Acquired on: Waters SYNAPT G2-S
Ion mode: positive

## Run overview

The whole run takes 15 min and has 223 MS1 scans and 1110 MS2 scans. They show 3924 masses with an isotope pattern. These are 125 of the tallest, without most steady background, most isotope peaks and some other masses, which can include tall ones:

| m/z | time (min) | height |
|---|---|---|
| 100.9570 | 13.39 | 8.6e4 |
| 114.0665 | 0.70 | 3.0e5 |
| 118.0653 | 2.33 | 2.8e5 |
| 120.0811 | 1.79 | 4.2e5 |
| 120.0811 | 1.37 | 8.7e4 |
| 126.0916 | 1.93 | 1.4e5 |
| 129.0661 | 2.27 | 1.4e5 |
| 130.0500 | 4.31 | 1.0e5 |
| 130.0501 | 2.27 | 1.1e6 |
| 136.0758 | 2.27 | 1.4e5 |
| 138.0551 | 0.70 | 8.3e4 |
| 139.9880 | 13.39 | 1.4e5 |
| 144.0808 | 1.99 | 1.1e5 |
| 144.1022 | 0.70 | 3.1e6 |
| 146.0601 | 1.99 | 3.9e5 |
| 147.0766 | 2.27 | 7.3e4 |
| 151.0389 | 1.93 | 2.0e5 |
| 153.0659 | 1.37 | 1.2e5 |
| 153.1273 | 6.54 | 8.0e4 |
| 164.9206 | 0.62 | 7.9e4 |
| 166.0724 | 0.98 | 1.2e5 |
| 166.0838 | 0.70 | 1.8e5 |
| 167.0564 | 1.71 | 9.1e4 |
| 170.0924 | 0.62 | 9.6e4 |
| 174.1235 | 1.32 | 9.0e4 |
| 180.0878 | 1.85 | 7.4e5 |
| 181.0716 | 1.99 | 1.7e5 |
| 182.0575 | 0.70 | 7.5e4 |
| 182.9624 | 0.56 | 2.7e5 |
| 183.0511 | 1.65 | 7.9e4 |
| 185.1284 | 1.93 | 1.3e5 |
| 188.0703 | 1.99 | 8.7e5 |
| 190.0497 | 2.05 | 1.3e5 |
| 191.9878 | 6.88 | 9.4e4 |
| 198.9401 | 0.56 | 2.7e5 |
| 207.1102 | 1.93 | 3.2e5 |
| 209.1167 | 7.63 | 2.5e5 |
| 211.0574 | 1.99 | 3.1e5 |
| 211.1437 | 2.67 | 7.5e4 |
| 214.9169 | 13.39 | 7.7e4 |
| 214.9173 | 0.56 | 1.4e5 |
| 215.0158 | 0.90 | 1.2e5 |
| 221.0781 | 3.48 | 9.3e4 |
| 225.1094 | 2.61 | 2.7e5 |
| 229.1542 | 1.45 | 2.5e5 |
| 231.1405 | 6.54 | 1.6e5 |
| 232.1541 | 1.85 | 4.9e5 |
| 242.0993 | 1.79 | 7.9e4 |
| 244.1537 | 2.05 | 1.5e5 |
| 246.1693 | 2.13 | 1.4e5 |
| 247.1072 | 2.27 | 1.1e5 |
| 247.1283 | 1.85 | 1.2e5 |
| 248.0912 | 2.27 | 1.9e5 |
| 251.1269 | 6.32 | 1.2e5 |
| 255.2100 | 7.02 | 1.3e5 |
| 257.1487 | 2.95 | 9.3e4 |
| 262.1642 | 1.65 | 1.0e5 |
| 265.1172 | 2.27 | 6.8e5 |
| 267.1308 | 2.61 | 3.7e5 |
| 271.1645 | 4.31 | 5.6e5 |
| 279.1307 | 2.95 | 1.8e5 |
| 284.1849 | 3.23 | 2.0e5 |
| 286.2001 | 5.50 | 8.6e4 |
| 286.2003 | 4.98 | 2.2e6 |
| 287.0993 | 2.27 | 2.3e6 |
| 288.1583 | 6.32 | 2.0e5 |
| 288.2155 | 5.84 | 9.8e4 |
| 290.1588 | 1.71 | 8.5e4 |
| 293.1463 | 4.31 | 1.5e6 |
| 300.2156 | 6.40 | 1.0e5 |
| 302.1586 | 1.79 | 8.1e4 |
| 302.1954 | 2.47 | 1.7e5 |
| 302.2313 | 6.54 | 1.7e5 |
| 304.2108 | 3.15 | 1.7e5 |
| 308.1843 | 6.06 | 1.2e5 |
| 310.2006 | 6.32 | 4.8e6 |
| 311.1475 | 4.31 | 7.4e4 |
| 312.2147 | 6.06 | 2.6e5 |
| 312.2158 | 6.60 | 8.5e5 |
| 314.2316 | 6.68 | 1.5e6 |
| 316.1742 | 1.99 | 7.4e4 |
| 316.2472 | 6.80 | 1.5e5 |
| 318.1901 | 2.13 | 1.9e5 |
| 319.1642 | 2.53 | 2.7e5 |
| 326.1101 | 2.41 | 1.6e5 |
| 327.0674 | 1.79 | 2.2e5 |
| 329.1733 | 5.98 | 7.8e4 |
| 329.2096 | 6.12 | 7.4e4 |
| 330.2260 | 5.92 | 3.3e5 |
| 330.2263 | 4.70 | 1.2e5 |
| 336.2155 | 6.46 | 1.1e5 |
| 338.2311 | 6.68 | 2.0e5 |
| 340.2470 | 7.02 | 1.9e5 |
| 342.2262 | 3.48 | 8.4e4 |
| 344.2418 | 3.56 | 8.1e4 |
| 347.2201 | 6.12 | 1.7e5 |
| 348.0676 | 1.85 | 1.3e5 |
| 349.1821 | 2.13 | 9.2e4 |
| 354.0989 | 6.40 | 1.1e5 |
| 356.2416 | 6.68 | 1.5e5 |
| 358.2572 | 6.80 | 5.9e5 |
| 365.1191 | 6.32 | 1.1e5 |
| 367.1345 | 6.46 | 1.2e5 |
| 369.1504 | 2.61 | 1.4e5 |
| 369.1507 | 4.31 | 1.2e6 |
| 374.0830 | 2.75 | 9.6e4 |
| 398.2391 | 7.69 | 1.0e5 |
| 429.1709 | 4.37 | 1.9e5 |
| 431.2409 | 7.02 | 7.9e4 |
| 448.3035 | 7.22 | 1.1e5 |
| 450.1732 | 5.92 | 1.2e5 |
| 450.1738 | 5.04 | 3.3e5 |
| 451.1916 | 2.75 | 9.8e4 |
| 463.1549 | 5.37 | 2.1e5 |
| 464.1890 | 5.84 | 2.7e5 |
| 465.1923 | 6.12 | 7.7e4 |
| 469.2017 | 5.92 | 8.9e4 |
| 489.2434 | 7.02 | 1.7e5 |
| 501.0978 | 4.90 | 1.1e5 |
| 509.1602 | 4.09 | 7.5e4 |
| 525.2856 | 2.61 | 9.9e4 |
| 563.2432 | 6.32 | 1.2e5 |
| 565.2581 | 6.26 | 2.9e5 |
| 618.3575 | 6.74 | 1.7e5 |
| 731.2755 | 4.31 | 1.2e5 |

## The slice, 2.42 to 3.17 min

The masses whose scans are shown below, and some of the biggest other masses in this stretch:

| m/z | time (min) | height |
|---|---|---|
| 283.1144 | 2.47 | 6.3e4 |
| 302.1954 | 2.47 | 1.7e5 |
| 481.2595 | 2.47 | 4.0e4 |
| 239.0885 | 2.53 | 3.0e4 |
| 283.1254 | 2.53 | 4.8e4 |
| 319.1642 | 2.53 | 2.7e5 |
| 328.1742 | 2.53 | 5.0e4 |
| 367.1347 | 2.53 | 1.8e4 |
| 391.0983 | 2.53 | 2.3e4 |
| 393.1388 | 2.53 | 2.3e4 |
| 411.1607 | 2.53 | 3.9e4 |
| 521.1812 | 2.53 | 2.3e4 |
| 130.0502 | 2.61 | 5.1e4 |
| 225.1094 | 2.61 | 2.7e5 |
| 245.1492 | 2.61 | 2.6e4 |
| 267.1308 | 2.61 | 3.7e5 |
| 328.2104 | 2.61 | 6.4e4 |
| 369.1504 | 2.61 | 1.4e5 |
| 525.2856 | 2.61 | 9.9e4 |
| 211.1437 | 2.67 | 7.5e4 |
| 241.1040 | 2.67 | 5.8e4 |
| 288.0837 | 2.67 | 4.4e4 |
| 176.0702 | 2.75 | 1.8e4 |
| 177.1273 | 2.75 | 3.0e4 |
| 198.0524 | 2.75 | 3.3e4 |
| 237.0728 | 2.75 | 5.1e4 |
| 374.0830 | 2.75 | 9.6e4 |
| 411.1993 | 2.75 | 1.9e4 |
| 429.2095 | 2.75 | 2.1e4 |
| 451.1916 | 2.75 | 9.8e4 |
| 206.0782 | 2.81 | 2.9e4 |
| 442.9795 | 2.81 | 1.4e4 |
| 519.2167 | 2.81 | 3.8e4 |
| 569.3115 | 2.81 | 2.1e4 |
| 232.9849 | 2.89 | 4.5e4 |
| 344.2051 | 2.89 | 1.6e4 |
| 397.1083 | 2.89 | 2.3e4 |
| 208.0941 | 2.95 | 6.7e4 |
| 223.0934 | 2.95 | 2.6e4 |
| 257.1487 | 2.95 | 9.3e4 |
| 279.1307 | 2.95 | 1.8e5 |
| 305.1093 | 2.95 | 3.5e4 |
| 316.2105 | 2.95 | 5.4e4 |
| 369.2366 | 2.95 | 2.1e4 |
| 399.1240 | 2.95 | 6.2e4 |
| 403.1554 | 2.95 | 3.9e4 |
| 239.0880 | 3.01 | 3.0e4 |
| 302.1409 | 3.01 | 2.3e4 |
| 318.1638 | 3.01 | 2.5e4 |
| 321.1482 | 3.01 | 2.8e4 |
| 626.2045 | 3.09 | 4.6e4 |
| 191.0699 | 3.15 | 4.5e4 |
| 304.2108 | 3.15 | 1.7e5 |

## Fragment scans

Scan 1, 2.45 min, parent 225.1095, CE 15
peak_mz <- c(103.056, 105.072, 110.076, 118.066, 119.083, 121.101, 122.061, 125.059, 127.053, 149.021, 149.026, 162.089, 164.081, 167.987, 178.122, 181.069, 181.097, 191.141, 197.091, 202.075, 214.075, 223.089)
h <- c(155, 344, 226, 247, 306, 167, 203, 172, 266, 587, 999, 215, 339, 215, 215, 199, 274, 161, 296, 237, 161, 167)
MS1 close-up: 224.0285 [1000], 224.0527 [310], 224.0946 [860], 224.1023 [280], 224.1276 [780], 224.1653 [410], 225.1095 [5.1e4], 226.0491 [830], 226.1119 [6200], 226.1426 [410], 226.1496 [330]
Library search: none. No formula scored well.

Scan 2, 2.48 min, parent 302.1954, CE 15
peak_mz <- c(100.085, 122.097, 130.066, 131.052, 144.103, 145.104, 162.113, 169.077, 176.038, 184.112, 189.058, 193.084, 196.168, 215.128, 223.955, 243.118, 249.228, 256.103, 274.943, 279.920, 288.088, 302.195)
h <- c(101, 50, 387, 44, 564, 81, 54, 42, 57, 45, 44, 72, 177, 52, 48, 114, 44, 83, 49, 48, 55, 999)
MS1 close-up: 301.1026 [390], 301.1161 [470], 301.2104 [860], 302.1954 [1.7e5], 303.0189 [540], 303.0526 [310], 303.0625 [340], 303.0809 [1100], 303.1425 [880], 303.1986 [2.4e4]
Tentative composition C15H28NO5+.
Peaks:
- 302.195: C15H28NO5+ precursor
- 215.128: C11H19O4+
- 196.168: C12H22NO+
- 184.112: C13H14N+
- 162.113: C7H16NO3+
- 144.103: C7H14NO2+
- 130.066: C9H8N+
- 122.097: C8H12N+

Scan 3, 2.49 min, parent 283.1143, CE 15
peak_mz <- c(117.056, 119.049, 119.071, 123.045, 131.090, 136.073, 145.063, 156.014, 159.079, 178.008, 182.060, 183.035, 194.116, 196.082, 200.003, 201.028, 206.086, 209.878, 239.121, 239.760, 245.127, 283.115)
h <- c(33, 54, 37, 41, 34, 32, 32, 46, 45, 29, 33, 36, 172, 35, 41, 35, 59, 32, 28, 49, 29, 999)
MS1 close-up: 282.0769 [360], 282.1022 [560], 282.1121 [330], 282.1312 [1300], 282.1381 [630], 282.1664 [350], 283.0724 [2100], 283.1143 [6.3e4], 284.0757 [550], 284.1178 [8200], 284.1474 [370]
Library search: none. No formula scored well. Low-mass fragments fit 123.045 C7H7O2+.

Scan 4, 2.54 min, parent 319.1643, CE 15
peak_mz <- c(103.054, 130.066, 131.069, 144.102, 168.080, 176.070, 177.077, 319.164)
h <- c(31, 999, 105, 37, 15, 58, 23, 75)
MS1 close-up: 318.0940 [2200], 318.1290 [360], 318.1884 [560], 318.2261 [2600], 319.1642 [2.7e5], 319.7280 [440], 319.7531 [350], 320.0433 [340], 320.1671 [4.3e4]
[M+H]+ of C17H22N2O4; best candidate, uncertain: C[N+](C)(C)CC(CC(=O)[O-])OC(=O)Cc1c[nH]c2ccccc12.
Peaks:
- 319.164: C17H23N2O4+ precursor
- 176.070: C10H10NO2+
- 130.066: C9H8N+
Ranked candidates for C17H22N2O4 [M+H]+:
- C[N+](C)(C)CC(CC(=O)[O-])OC(=O)Cc1c[nH]c2ccccc12 (0.62)
- other (0.38)

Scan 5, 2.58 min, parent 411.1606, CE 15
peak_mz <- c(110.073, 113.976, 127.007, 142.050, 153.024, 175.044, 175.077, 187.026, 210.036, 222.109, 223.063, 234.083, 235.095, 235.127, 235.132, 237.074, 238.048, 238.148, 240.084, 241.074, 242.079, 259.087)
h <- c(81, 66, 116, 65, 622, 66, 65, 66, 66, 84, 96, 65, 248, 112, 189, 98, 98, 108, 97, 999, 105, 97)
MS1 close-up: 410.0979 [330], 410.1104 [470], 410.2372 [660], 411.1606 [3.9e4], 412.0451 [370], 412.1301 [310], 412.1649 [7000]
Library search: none. No formula scored well. Mass differences fit C6H8O6 to 235.127. Low-mass fragments fit 142.050 C6H8NO3+.

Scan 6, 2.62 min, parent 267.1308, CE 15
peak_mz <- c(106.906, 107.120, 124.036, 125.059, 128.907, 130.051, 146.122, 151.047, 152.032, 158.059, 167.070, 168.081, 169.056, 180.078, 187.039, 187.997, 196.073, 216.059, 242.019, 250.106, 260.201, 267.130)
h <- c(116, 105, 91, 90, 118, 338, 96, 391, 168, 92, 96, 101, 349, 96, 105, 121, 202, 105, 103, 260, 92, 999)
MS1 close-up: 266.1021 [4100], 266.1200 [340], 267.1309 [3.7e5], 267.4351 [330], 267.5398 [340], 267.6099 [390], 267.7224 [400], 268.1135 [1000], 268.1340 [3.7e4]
Tentative composition C11H20N2NaO4+. A better scan would help confirm this.

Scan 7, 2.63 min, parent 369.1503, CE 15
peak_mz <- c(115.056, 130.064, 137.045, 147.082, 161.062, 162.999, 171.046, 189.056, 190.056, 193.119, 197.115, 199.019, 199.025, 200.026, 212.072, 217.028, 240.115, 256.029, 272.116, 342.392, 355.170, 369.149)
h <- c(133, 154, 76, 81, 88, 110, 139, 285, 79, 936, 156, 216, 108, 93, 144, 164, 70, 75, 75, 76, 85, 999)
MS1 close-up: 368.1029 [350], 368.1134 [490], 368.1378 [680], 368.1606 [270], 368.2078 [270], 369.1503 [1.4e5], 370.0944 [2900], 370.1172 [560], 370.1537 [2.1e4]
Tentative composition C16H26NaO8+. A better scan would help confirm this.
Peaks:
- 369.149: C16H26NaO8+ precursor
- 199.025: C8H7O6+
- 197.115: C9H18NaO3+
- 193.119: C10H18NaO2+
- 189.056: C11H9O3+
- 171.046: C11H7O2+
- 162.999: C6H4NaO4+
- 137.045: C4H9O5+

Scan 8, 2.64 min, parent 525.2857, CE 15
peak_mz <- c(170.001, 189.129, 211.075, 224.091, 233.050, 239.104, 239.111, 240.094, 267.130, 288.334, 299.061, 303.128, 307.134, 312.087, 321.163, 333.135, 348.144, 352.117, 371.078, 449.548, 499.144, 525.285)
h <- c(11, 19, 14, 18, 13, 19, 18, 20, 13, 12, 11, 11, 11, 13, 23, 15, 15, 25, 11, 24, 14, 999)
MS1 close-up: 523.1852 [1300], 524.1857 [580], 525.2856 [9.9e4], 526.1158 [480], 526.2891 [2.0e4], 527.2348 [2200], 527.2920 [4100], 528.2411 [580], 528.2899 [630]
Composition C22H46NaO12+; not identified further. Another ion of the same compound would help confirm this.

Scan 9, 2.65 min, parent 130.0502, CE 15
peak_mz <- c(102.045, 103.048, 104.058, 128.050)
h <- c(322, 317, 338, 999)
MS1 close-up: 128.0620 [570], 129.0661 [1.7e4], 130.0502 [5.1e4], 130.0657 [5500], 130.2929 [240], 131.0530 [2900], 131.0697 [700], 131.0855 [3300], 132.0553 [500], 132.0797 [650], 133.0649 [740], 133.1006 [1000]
Elutes with scan 6, whose fragments include this mass, so it may be a piece broken off in the ion source. Without that clue: Tentative composition C5H8NO3+. A better scan would help confirm this. Much of the strong signal is not assigned to this ion.

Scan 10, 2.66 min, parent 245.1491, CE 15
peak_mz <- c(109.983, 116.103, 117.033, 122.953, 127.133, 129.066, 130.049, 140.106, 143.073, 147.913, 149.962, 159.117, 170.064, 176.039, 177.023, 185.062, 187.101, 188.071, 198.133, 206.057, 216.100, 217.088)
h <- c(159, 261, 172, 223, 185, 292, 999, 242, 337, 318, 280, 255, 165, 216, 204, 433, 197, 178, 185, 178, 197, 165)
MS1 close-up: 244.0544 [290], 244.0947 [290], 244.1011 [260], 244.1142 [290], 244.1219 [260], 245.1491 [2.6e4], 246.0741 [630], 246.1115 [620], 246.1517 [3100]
Tentative composition C11H21N2O4+. Another ion of the same compound would help confirm this. Much of the strong signal is not assigned to this ion.

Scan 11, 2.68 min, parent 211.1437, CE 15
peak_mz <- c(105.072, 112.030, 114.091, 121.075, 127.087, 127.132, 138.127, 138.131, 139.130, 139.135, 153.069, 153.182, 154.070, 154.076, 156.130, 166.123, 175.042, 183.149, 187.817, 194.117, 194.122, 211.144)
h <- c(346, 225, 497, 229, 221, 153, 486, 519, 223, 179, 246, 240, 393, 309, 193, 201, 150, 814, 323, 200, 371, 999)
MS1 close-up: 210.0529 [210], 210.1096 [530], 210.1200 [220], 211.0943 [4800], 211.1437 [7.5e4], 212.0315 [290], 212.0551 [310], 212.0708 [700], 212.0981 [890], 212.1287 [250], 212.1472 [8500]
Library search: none. No formula scored well. Mass differences fit NH3 to 194.117, CO to 183.149, CH3NO to 166.123.

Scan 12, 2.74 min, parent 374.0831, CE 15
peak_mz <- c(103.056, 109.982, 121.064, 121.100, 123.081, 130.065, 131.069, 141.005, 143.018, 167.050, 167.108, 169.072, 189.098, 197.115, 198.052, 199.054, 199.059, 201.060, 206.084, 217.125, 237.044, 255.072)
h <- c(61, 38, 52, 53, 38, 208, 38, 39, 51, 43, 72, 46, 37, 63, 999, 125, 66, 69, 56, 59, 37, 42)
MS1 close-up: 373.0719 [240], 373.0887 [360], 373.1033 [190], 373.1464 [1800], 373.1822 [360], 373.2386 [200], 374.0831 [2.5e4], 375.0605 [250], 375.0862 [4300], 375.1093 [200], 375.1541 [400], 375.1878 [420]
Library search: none. No formula scored well. Mass differences fit C6H8O6 to 198.052. Low-mass fragments fit 130.065 C9H8N+.

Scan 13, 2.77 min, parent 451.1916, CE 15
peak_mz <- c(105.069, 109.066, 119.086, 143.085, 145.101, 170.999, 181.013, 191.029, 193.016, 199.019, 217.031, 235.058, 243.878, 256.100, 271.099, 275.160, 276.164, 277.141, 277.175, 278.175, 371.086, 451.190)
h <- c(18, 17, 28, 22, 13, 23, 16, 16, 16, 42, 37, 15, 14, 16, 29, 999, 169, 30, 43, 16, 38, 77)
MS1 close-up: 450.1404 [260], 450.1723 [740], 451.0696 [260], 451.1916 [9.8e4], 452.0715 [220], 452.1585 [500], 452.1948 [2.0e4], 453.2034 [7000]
Likely formula C21H32O9 ([M+Na]+, ion C21H32NaO9+).
Peaks:
- 451.190: C21H32NaO9+ precursor
- 275.160: C15H24NaO3+

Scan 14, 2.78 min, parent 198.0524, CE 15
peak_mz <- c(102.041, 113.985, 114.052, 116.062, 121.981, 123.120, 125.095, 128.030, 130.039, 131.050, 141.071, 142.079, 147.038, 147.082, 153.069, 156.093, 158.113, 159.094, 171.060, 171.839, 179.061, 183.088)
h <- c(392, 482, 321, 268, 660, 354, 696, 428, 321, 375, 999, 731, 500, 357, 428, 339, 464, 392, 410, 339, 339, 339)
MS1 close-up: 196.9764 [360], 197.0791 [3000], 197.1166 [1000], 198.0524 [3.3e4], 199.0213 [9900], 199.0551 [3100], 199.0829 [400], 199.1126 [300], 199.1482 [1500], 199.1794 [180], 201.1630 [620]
Composition C10H9NNaO2+; not identified further. Another ion of the same compound would help confirm this. Much of the strong signal is not assigned to this ion.

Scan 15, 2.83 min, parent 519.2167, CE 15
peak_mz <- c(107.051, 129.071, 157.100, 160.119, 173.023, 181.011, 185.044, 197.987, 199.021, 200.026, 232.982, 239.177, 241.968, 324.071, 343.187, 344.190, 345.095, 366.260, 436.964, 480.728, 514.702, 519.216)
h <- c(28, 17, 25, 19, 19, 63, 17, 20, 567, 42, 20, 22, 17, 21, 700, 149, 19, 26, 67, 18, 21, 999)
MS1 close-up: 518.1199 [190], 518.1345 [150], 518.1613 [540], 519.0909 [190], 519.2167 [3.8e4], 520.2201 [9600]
Likely formula C25H36O10 ([M+Na]+, ion C25H36NaO10+).
Peaks:
- 519.216: C25H36NaO10+ precursor
- 343.187: C19H28NaO4+
- 199.021: C6H8NaO6+
- 181.011: C6H6NaO5+

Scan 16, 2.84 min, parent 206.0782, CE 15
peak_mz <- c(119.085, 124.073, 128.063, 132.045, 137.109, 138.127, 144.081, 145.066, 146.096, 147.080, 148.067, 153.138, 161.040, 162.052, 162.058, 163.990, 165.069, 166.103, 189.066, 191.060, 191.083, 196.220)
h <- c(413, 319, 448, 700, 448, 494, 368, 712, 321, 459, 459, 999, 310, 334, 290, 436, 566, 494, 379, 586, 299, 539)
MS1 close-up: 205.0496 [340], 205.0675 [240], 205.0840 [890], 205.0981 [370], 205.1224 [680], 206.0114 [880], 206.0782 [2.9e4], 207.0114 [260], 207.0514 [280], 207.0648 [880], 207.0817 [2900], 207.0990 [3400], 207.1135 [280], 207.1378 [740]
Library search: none. No formula scored well.

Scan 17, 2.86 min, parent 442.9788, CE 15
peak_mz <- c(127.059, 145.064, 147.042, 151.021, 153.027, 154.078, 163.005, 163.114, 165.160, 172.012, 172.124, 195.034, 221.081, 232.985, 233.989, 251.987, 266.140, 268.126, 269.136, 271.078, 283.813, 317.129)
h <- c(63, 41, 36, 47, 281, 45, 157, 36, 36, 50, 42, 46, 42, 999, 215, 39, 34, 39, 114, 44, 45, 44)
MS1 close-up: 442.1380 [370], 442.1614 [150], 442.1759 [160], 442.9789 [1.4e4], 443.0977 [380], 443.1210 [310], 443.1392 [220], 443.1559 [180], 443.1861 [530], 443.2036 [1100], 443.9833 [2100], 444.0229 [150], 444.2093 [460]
Reads as inorganic or metal-containing ion. A better scan would help confirm this.

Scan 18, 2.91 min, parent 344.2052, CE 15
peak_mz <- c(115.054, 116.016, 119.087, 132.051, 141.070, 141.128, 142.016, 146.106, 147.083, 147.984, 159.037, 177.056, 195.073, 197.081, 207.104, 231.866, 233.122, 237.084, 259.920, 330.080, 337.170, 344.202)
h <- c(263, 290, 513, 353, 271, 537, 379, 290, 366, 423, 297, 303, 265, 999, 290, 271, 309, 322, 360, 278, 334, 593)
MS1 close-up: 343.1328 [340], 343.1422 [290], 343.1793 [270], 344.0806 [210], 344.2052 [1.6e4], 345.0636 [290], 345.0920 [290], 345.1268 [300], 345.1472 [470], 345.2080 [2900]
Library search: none. No formula scored well. Low-mass fragments fit 141.128 C9H17O+, 119.087 C9H11+.

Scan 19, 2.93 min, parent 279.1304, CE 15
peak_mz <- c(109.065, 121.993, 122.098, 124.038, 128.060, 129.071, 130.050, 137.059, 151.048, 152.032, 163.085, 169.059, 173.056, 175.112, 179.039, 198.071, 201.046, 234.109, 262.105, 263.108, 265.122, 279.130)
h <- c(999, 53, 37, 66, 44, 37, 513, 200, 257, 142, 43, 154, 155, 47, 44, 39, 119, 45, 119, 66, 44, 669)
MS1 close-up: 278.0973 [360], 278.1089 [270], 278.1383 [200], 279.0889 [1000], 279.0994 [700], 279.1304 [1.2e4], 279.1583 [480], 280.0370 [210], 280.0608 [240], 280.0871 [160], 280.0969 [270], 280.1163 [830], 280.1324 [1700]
Likely formula C12H20N2O4 ([M+Na]+, ion C12H20N2NaO4+). Class: Carboxylic acids and derivatives.
Peaks:
- 279.130: C12H20N2NaO4+ precursor
- 262.105: C12H17NNaO4+
- 234.109: C11H17NNaO3+
- 173.056: C6H9N2O4+
- 169.059: C5H10N2NaO3+
- 163.085: C7H12N2NaO+
- 152.032: C5H7NNaO3+
- 151.048: C5H8N2NaO2+
- 137.059: C8H9O2+
- 130.050: C5H8NO3+
- 109.065: C7H9O+

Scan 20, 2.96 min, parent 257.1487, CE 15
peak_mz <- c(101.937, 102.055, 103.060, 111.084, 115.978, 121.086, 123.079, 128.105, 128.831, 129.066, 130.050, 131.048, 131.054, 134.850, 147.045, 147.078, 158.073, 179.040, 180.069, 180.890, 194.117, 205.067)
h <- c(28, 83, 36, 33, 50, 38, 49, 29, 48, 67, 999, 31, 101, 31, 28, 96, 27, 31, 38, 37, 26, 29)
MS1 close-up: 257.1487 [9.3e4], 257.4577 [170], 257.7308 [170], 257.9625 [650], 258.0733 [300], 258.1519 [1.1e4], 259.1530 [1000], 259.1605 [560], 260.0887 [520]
Comes out with scan 19, and together they fit one molecule, C12H20N2O4, as [M+Na]+ there and [M+H]+ here. So this ion is probably C12H21N2O4+.
Peaks:
- 130.050: C5H8NO3+
- 129.066: C5H9N2O2+
- 123.079: C8H11O+
- 102.055: C4H8NO2+

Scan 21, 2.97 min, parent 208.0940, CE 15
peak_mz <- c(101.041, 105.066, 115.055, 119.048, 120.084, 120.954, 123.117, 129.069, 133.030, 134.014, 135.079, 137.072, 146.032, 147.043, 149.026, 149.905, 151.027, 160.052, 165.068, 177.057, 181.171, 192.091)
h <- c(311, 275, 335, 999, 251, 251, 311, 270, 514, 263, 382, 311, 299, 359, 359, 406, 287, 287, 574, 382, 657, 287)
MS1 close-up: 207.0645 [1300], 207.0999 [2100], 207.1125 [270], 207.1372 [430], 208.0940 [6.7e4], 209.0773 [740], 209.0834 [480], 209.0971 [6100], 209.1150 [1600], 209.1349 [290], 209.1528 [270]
Tentative composition C9H15NNaO3+. Another ion of the same compound would help confirm this. Much of the strong signal is not assigned to this ion.

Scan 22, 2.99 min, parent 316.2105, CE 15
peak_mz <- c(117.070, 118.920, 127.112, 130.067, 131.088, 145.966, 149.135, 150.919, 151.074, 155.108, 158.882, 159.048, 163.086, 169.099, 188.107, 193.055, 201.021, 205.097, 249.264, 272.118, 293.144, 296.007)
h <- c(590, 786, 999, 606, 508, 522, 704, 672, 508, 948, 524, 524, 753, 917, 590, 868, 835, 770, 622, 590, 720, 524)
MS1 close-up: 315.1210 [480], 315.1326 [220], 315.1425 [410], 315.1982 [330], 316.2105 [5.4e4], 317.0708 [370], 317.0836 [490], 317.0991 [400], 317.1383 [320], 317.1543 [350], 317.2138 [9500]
Tentative composition C16H30NO5+. A better scan would help confirm this. Much of the strong signal is not assigned to this ion.

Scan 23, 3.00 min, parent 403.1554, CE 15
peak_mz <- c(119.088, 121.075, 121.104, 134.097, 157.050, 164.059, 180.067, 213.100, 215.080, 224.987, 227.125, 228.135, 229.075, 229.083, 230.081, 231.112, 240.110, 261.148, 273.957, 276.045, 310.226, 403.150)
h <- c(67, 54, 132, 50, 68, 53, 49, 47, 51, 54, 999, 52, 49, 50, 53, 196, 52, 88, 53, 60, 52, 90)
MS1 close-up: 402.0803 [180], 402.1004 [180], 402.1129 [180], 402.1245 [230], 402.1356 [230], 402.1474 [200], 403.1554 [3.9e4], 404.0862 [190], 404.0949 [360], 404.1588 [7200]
Composition C16H28NaO10+; not identified further. A better scan would help confirm this.
Peaks:
- 261.148: C14H22NaO3+
- 227.125: C10H20NaO4+
- 157.050: C7H9O4+

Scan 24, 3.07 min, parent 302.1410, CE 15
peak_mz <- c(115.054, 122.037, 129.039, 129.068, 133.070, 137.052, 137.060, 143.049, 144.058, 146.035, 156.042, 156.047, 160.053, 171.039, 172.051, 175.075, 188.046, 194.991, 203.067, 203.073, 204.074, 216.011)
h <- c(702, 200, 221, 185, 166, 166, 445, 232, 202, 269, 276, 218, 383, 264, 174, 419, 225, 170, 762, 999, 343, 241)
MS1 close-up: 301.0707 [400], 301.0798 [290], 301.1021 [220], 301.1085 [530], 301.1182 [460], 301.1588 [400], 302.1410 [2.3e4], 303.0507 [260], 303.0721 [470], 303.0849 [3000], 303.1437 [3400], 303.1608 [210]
Tentatively COc1ccc2c(C)c(CCC(=O)NC3CC3)c(=O)oc2c1 or a related isomer (C17H19NO4, [M+H]+).
Peaks:
- 175.075: C11H11O2+
- 143.049: C10H7O+
- 137.060: C8H9O2+
- 115.054: C9H7+

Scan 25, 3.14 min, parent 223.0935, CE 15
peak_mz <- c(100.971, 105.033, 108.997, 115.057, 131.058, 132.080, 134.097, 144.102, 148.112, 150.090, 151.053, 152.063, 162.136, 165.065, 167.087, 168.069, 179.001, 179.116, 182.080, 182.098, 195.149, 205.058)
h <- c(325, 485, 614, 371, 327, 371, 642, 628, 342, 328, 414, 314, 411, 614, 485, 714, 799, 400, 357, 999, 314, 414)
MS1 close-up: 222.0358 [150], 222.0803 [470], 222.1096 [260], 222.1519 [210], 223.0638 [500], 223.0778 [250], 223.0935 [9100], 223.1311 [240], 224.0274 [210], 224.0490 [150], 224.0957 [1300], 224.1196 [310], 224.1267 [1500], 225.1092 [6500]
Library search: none. No formula scored well.

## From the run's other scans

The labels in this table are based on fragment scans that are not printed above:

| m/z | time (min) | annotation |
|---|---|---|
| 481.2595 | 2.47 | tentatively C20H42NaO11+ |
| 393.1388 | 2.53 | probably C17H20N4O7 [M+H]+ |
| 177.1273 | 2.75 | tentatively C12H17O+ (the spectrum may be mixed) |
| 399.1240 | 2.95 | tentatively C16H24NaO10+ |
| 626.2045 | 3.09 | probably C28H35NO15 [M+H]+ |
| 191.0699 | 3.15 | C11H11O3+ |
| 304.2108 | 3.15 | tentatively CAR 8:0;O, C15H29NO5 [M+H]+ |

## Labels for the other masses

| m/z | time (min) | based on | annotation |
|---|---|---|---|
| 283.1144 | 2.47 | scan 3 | unknown |
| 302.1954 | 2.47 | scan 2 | tentatively C15H28NO5+ |
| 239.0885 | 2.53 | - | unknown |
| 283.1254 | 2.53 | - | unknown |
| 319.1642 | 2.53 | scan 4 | tentatively C[N+](C)(C)CC(CC(=O)[O-])OC(=O)Cc1c[nH]c2ccccc12, C17H22N2O4 [M+H]+ |
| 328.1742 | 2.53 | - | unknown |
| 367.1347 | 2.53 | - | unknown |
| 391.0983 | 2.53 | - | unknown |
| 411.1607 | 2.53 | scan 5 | unknown |
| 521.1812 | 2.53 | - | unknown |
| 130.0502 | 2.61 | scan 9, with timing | C5H8NO3+, probably an in-source fragment of the molecule that gives 267.1308 (tentatively C11H20N2NaO4+) |
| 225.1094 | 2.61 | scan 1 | unknown |
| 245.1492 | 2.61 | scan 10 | tentatively C11H21N2O4+ (the spectrum may be mixed) |
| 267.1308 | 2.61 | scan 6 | tentatively C11H20N2NaO4+ |
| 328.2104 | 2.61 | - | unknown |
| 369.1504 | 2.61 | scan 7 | tentatively C16H26NaO8+ |
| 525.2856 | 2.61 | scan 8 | probably C22H46NaO12+ |
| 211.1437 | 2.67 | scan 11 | unknown |
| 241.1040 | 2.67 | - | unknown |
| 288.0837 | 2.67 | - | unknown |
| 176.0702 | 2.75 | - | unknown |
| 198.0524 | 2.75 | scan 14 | probably C10H9NNaO2+ (the spectrum may be mixed) |
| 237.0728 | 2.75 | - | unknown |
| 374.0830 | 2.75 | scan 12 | unknown |
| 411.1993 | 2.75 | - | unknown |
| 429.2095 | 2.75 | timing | probably [M+H]+ of the molecule that gives 451.1916 (C21H32O9) |
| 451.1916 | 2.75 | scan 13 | probably C21H32O9 [M+Na]+ |
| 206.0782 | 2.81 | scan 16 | unknown |
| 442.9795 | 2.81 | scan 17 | probably an inorganic or metal-containing ion |
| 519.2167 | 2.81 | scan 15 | probably C25H36O10 [M+Na]+ |
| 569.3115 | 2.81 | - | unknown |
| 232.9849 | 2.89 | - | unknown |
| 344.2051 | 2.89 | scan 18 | unknown |
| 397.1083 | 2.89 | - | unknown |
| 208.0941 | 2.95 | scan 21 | tentatively C9H15NNaO3+ (the spectrum may be mixed) |
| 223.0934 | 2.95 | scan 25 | unknown |
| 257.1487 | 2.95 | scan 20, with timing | probably [M+H]+ of the molecule that gives 279.1307 (C12H20N2O4) |
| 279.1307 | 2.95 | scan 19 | probably C12H20N2O4 [M+Na]+ |
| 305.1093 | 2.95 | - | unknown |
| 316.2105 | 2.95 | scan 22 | tentatively C16H30NO5+ (the spectrum may be mixed) |
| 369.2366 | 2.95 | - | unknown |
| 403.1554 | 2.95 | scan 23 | probably C16H28NaO10+ |
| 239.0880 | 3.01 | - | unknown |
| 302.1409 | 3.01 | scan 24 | tentatively COc1ccc2c(C)c(CCC(=O)NC3CC3)c(=O)oc2c1 or an isomer, C17H19NO4 [M+H]+ |
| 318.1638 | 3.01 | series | probably an ethoxylated polymer, one of a series 44.026 Da apart in neutral mass |
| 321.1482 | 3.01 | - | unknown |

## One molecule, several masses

- At 2.75 min, 2 masses probably come from one molecule, C21H32O9: 451.1916 [M+Na]+ and 429.2095 [M+H]+.
- At 2.95 min, 2 masses probably come from one molecule, C12H20N2O4: 279.1307 [M+Na]+ and 257.1487 [M+H]+.